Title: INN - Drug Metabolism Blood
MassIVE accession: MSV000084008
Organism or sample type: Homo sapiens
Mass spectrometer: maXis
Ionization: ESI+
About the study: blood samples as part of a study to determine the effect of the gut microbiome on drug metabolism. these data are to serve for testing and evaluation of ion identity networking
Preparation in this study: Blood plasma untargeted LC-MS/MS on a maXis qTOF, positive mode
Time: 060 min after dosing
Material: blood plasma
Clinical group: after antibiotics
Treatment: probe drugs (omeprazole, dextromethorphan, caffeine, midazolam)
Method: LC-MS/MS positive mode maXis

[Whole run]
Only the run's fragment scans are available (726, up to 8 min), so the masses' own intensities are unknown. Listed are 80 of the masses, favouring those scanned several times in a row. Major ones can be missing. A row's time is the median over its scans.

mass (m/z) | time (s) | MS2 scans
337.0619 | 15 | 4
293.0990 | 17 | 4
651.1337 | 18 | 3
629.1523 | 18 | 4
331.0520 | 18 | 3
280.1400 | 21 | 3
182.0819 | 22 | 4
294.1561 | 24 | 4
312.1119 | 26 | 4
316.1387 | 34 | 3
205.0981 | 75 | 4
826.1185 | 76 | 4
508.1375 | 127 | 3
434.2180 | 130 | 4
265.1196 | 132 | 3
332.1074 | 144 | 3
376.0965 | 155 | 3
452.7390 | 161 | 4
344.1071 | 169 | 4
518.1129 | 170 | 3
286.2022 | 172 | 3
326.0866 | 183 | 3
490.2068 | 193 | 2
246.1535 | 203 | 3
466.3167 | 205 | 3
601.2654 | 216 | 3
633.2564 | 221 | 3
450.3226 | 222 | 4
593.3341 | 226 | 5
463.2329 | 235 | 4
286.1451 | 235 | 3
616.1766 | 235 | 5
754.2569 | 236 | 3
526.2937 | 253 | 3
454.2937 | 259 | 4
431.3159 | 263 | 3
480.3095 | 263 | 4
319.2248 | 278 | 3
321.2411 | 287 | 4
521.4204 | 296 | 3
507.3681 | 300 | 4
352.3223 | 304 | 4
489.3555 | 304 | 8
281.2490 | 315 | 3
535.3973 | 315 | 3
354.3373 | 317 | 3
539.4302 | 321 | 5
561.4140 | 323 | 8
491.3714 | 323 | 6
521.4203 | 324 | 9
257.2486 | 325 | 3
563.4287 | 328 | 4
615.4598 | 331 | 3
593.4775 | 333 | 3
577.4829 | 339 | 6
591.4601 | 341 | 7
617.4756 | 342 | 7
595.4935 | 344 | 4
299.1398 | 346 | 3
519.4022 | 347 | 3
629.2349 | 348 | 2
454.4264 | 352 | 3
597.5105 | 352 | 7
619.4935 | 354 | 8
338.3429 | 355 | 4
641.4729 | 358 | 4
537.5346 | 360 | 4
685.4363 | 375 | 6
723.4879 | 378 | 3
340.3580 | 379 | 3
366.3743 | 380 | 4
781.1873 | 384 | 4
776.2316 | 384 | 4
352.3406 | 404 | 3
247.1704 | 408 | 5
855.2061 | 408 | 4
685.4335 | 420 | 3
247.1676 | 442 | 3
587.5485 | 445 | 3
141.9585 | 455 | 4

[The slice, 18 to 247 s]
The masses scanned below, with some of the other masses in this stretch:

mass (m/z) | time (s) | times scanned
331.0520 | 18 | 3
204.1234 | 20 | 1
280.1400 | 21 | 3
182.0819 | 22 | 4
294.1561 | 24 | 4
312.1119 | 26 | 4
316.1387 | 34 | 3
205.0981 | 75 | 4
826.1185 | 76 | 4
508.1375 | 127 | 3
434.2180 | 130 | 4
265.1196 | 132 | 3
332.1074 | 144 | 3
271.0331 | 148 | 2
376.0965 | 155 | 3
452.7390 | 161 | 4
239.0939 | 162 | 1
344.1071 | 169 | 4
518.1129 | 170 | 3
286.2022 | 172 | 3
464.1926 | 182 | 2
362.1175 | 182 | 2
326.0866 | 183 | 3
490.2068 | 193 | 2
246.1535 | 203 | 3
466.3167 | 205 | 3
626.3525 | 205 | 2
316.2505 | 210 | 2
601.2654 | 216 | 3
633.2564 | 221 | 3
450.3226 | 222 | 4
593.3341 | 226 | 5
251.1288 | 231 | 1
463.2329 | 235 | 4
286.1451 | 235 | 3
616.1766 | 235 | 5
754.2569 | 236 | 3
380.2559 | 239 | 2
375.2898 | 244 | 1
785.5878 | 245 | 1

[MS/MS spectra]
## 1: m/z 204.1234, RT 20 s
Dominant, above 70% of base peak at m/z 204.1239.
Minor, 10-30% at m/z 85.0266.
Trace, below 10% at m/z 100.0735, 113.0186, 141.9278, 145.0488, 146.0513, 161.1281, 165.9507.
Ion formula C9H18NO4+; adduct and structure open. Likely class: Carboxylic acids and derivatives.
Peaks:
m/z 85.0266 C4H5O2+ loss of C5H13NO2
m/z 145.0488 C6H9O4+ loss of C3H9N
m/z 204.1239 C9H18NO4+ (precursor)

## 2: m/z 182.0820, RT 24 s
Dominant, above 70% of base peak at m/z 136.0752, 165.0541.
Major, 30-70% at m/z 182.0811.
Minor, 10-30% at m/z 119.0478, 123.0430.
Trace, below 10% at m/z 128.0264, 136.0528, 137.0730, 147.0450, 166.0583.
Putatively Tyrosine (C9H11NO3, [M+H]+): NC(Cc1ccc(O)cc1)C(=O)O. Belongs to Organic acids and derivatives > Carboxylic acids and derivatives.
Peaks:
m/z 119.0478 C8H7O+ loss of CH5NO2
m/z 123.0430 C7H7O2+ loss of C2H5NO
m/z 136.0752 C8H10NO+ loss of CH2O2
m/z 147.0450 C9H7O2+ loss of H2O + NH3
m/z 165.0541 C9H9O3+ loss of NH3
m/z 182.0811 C9H12NO3+ (precursor)

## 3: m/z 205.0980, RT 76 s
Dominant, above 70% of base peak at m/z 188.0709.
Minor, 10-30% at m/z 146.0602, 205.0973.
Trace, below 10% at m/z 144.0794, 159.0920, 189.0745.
Neutral formula C11H12N2O2 ([M+H]+); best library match Tryptophan, SMILES NC(Cc1c[nH]c2ccccc12)C(=O)O. Ambiguous: O=C(O)CNCc1c[nH]c2ccccc12 fits too. Belongs to Organoheterocyclic compounds / Indoles and derivatives.
Peaks:
m/z 144.0794 C10H10N+ loss of CH3NO2
m/z 146.0602 C9H8NO+ loss of C2H5NO
m/z 159.0920 C10H11N2+ loss of CH2O2
m/z 188.0709 C11H10NO2+ loss of NH3
m/z 205.0973 C11H13N2O2+ (precursor)

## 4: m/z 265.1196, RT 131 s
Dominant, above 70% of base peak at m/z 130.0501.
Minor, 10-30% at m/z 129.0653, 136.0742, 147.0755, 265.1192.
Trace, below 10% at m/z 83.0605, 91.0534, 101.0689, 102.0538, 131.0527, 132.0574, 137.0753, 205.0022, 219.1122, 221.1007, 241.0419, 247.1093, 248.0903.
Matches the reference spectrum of Phenylacetylglutamine. Formula C13H16N2O4, ion [M+H]+, structure NC(=O)CCC(NC(=O)Cc1ccccc1)C(=O)O.
Peaks:
m/z 83.0605 C4H7N2+ loss of C9H10O4
m/z 91.0534 C7H7+ benzyl/tropylium
m/z 102.0538 C4H8NO2+ loss of C9H9NO2
m/z 129.0653 C5H9N2O2+ loss of C8H8O2
m/z 130.0501 C5H8NO3+ (piece *C(CCC(N)=O)C(=O)O)
m/z 136.0742 C8H10NO+ (piece *NC(=O)Cc1ccccc1)
m/z 147.0755 C5H11N2O3+ (piece *NC(CCC(N)=O)C(=O)O)
m/z 219.1122 C12H15N2O2+ loss of CH2O2
m/z 247.1093 C13H15N2O3+ loss of H2O
m/z 248.0903 C13H14NO4+ loss of NH3
m/z 265.1192 C13H17N2O4+ (precursor)

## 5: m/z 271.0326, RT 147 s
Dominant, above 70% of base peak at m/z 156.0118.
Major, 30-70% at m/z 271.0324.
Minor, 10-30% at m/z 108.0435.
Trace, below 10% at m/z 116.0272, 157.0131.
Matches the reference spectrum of sulfamethizole. Formula C9H10N4O2S2, ion [M+H]+, structure Cc1nnc(NS(=O)(=O)c2ccc(N)cc2)s1. Belongs to Benzenoids > Benzene and substituted derivatives.
Peaks:
m/z 108.0435 C6H6NO+ loss of C3H5N3OS2
m/z 116.0272 C3H6N3S+ loss of C6H5NO2S
m/z 156.0118 C6H6NO2S+ (piece *S(=O)(=O)c1ccc(N)cc1)
m/z 271.0324 C9H11N4O2S2+ (precursor)

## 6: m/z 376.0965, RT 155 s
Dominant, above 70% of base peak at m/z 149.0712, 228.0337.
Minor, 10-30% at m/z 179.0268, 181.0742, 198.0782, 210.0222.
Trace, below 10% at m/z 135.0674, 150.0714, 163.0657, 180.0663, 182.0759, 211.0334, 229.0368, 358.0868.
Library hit: COc1ccc2[nH]c(S(=O)Cc3ncc(C(=O)O)c(OC)c3C)nc2c1; C17H17N3O5S; [M+H]+.
Peaks:
m/z 149.0712 C8H9N2O+ (piece *c1nc2cc(OC)ccc2[nH]1)
m/z 179.0268 C8H7N2OS+ loss of C9H11NO4
m/z 180.0663 C9H10NO3+ (piece *Cc1ncc(C(=O)O)c(OC)c1C)
m/z 181.0742 C12H9N2+ loss of C5H9NO5S
m/z 210.0222 C9H8NO3S+ loss of C8H10N2O2
m/z 228.0337 C9H10NO4S+ (piece *S(=O)Cc1ncc(C(=O)O)c(OC)c1C)
m/z 358.0868 C17H16N3O4S+ loss of H2O

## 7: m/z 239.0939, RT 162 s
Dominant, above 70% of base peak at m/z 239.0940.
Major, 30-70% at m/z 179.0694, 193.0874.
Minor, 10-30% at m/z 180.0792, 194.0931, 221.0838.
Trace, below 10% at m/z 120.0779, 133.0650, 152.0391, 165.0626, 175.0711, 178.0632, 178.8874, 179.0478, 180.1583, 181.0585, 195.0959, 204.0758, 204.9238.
Ion C12H15O5+, likely [M+H]+ of C12H14O5; structure open.
Possible structures for C12H14O5 [M+H]+ (probability):
0.20 3-carboxy-4-methyl-5-propylene-2-furanpropanoic acid, CC=Cc1oc(CCC(=O)O)c(C(=O)O)c1C
0.04 3,4-dimethyl-5-carboxyethyl-2-furanacrylic acid, Cc1c(C=CC(=O)O)oc(CCC(=O)O)c1C
0.76 other
Peaks:
m/z 133.0650 C9H9O+ loss of C3H6O4
m/z 179.0694 C10H11O3+ loss of C2H4O2
m/z 193.0874 C11H13O3+ loss of CH2O2
m/z 239.0940 C12H15O5+ (precursor)

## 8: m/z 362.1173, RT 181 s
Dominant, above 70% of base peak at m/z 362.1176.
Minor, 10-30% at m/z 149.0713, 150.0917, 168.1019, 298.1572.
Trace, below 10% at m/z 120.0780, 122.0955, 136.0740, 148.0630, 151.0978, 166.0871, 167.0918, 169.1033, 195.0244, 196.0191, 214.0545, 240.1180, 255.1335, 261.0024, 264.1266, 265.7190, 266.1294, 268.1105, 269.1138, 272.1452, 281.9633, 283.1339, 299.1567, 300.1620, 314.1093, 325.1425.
[M+H]+ of C17H19N3O4S. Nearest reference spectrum Omeprazole sulfone, n1c(S(=O)(=O)Cc2ncc(C)c(OC)c2C)[nH]c2ccc(OC)cc12; the fit is partial, so an isomer is as likely. Class: Benzimidazoles.
Peaks:
m/z 122.0955 C8H12N+
m/z 136.0740 C8H10NO+
m/z 149.0713 C8H9N2O+
m/z 150.0917 C9H12NO+
m/z 166.0871 C9H12NO2+ loss of C8H8N2O2S
m/z 168.1019 C9H14NO2+ loss of C8H6N2O2S
m/z 214.0545 C9H12NO3S+ loss of C8H8N2O
m/z 298.1572 C17H20N3O2+ loss of O2S
m/z 362.1176 C17H20N3O4S+ (precursor)

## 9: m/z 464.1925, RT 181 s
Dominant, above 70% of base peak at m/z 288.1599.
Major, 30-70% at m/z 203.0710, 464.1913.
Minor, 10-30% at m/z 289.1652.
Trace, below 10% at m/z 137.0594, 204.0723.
Ion C23H30NO9+, likely [M+H]+ of C23H29NO9; structure open. Likely class: Organooxygen compounds.
Possible structures for C23H29NO9 [M+H]+ (probability):
0.20 COc1cc(C=CC=CC(=O)N2CCCCC2)ccc1OC1OC(C(=O)O)C(O)C(O)C1O (in silico)
0.80 other
Peaks:
m/z 203.0710 C12H11O3+
m/z 288.1599 C17H22NO3+ loss of C6H8O6
m/z 464.1913 C23H30NO9+ (precursor)

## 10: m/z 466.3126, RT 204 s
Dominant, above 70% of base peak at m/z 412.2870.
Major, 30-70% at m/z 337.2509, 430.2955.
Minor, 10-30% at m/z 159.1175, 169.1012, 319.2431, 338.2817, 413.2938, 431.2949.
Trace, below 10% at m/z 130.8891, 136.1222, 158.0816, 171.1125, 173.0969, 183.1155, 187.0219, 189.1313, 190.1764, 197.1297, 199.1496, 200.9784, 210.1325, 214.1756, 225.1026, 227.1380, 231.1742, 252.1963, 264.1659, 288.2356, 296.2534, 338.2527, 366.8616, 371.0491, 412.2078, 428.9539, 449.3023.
[M+H]+ of C26H43NO6. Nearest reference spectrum glycocholic acid, CC(CCC(=O)NCC(=O)O)C1CCC2C3C(O)CC4CC(O)CCC4(C)C3CC(O)C12C; the fit is partial, so an isomer is as likely. Class: Lipids and lipid-like molecules > Steroids and steroid derivatives.
Peaks:
m/z 158.0816 C7H12NO3+
m/z 159.1175 C12H15+
m/z 169.1012 C13H13+
m/z 183.1155 C14H15+
m/z 199.1496 C15H19+
m/z 210.1325 C8H20NO5+
m/z 319.2431 C24H31+
m/z 337.2509 C24H33O+
m/z 412.2870 C26H38NO3+ loss of 3 H2O
m/z 430.2955 C26H40NO4+ loss of 2 H2O

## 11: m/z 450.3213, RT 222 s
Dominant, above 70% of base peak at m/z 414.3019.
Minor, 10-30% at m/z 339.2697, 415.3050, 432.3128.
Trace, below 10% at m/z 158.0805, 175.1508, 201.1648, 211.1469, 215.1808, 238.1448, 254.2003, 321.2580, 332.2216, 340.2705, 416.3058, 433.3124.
Formula C26H43NO5, ion [M+H]+. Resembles Glycoursodeoxycholic acid (C(NC(=O)CCC(C)C1CCC2C3C(O)CC4CC(O)CCC4(C)C3CCC12C)C(=O)O) but not peak for peak; possibly an isomer. The spectrum does not separate it from Glycohyodeoxycholic acid (CC(CCC(=O)NCC(=O)O)C1CCC2C3CC(O)C4CC(O)CCC4(C)C3CCC12C).
Peaks:
m/z 158.0805 C7H12NO3+
m/z 201.1648 C15H21+
m/z 211.1469 C16H19+
m/z 215.1808 C16H23+
m/z 238.1448 C13H20NO3+
m/z 321.2580 C24H33+
m/z 339.2697 C24H35O+
m/z 414.3019 C26H40NO3+ loss of 2 H2O
m/z 432.3128 C26H42NO4+ loss of H2O

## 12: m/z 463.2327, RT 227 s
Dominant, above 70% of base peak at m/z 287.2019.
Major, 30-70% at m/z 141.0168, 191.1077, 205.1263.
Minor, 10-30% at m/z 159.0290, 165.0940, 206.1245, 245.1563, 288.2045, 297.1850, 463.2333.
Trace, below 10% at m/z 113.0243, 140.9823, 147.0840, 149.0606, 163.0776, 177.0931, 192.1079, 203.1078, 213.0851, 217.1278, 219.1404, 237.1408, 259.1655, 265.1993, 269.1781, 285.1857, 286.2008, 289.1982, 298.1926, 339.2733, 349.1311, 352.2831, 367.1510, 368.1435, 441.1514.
Ion formula C25H35O8+; adduct and structure open.
Peaks:
m/z 113.0243 C5H5O3+
m/z 141.0168 C6H5O4+
m/z 149.0606 C9H9O2+
m/z 159.0290 C6H7O5+
m/z 191.1077 C12H15O2+
m/z 203.1078 C13H15O2+
m/z 219.1404 C14H19O2+
m/z 245.1563 C16H21O2+
m/z 265.1993 C13H29O5+ loss of C12H6O3
m/z 285.1857 C19H25O2+ loss of C6H10O6
m/z 287.2019 C19H27O2+ loss of C6H8O6
m/z 297.1850 C20H25O2+ loss of C5H10O6
m/z 349.1311 C18H21O7+ loss of C7H14O
m/z 367.1510 C22H23O5+
m/z 463.2333 C25H35O8+ (precursor)

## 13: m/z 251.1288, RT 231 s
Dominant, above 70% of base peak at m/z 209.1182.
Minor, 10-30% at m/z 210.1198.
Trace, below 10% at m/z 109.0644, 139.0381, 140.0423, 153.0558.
Ion formula C14H19O4+; adduct and structure open.
Possible structures (probability):
0.12 CCCCCc1oc(CCC(=O)O)c(C(=O)O)c1C as [M+H-H2O]+
0.10 (7-methoxy-2,2-dimethyl-3,4-dihydrochromen-6-yl) acetate, COc1cc2c(cc1OC(C)=O)CCC(C)(C)O2 as [M+H]+
0.78 other
Peaks:
m/z 139.0381 C7H7O3+ loss of C7H12O
m/z 153.0558 C8H9O3+ loss of C6H10O
m/z 209.1182 C12H17O3+ loss of C2H2O

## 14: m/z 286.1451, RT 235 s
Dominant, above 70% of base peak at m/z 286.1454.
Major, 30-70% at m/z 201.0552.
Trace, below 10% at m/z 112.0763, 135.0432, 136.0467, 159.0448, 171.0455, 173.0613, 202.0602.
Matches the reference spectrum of Piperine. Formula C17H19NO3, ion [M+H]+, structure O=C(C=CC=Cc1ccc2c(c1)OCO2)N1CCCCC1.
Peaks:
m/z 112.0763 C6H10NO+ (piece *C(=O)N1CCCCC1)
m/z 135.0432 C8H7O2+ loss of C9H13NO
m/z 159.0448 C10H7O2+ loss of C7H13NO
m/z 171.0455 C11H7O2+ loss of C6H13NO
m/z 173.0613 C11H9O2+ (piece *C=CC=Cc1ccc2c(c1)OCO2)
m/z 201.0552 C12H9O3+ (piece *C(=O)C=CC=Cc1ccc2c(c1)OCO2)
m/z 286.1454 C17H20NO3+ (precursor)

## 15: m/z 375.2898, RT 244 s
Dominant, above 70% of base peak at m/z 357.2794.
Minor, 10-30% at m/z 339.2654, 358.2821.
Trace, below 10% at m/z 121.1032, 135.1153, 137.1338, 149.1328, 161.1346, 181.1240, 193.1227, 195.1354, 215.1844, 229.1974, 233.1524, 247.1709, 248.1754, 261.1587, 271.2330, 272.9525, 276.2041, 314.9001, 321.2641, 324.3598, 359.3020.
Ion formula C24H39O3+; adduct and structure open.
Peaks:
m/z 135.1153 C10H15+
m/z 149.1328 C11H17+
m/z 181.1240 C11H17O2+ loss of C13H22O
m/z 193.1227 C12H17O2+ loss of C12H22O
m/z 229.1974 C17H25+ loss of C7H14O3
m/z 233.1524 C15H21O2+ loss of C9H18O
m/z 339.2654 C24H35O+ loss of 2 H2O
m/z 357.2794 C24H37O2+ loss of H2O

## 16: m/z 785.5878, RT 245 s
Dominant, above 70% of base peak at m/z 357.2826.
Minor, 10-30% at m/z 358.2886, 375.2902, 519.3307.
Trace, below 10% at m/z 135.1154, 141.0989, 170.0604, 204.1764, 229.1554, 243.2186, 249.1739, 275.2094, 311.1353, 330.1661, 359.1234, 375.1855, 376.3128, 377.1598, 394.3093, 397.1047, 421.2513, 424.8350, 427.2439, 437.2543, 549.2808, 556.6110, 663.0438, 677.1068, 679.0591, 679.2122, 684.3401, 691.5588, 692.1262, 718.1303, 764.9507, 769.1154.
Ion formula probably C48H81O8+.
Peaks:
m/z 135.1154 C10H15+
m/z 357.2826 C24H37O2+
m/z 375.2902 C24H39O3+
m/z 377.1598 C20H25O7+
m/z 421.2513 C31H33O+
m/z 437.2543 C24H37O7+
m/z 519.3307 C30H47O7+
m/z 691.5588 C46H75O4+ loss of C2H6O4

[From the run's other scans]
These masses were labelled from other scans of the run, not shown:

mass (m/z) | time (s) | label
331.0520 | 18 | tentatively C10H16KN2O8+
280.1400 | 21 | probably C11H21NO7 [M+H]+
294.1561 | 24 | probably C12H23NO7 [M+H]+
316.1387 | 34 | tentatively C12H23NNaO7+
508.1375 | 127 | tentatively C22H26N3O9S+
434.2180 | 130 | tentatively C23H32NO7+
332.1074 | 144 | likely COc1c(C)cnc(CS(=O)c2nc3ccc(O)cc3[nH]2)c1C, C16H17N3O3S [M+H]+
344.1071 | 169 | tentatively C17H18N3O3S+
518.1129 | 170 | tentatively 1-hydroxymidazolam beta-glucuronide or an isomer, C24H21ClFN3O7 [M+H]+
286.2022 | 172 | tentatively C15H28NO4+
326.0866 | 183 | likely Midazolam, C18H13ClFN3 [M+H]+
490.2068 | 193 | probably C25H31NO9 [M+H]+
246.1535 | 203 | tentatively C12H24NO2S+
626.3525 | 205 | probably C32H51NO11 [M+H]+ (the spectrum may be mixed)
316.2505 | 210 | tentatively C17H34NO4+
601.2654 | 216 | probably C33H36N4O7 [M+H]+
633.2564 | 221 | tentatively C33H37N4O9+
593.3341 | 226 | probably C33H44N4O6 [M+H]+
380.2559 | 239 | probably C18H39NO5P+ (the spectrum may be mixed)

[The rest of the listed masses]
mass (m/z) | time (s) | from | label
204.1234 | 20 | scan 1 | C9H18NO4+
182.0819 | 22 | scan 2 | putatively Tyrosine, C9H11NO3 [M+H]+
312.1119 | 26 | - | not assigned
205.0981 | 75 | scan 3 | putatively Tryptophan or an isomer, C11H12N2O2 [M+H]+
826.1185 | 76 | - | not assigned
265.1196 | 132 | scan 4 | putatively Phenylacetylglutamine, C13H16N2O4 [M+H]+
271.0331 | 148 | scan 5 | putatively sulfamethizole, C9H10N4O2S2 [M+H]+, often an added standard
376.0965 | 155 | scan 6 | putatively COc1ccc2[nH]c(S(=O)Cc3ncc(C(=O)O)c(OC)c3C)nc2c1, C17H17N3O5S [M+H]+
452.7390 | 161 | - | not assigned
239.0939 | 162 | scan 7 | probably C12H14O5 [M+H]+
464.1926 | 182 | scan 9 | probably C23H29NO9 [M+H]+
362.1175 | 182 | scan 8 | tentatively Omeprazole sulfone or an isomer, C17H19N3O4S [M+H]+
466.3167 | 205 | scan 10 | tentatively glycocholic acid or an isomer, C26H43NO6 [M+H]+
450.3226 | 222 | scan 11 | tentatively Glycoursodeoxycholic acid or an isomer, C26H43NO5 [M+H]+
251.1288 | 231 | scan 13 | C14H19O4+
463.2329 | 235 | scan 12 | C25H35O8+
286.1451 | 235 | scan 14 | putatively Piperine, C17H19NO3 [M+H]+
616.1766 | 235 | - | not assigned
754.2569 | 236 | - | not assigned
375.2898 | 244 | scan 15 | C24H39O3+
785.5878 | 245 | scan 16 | tentatively C48H81O8+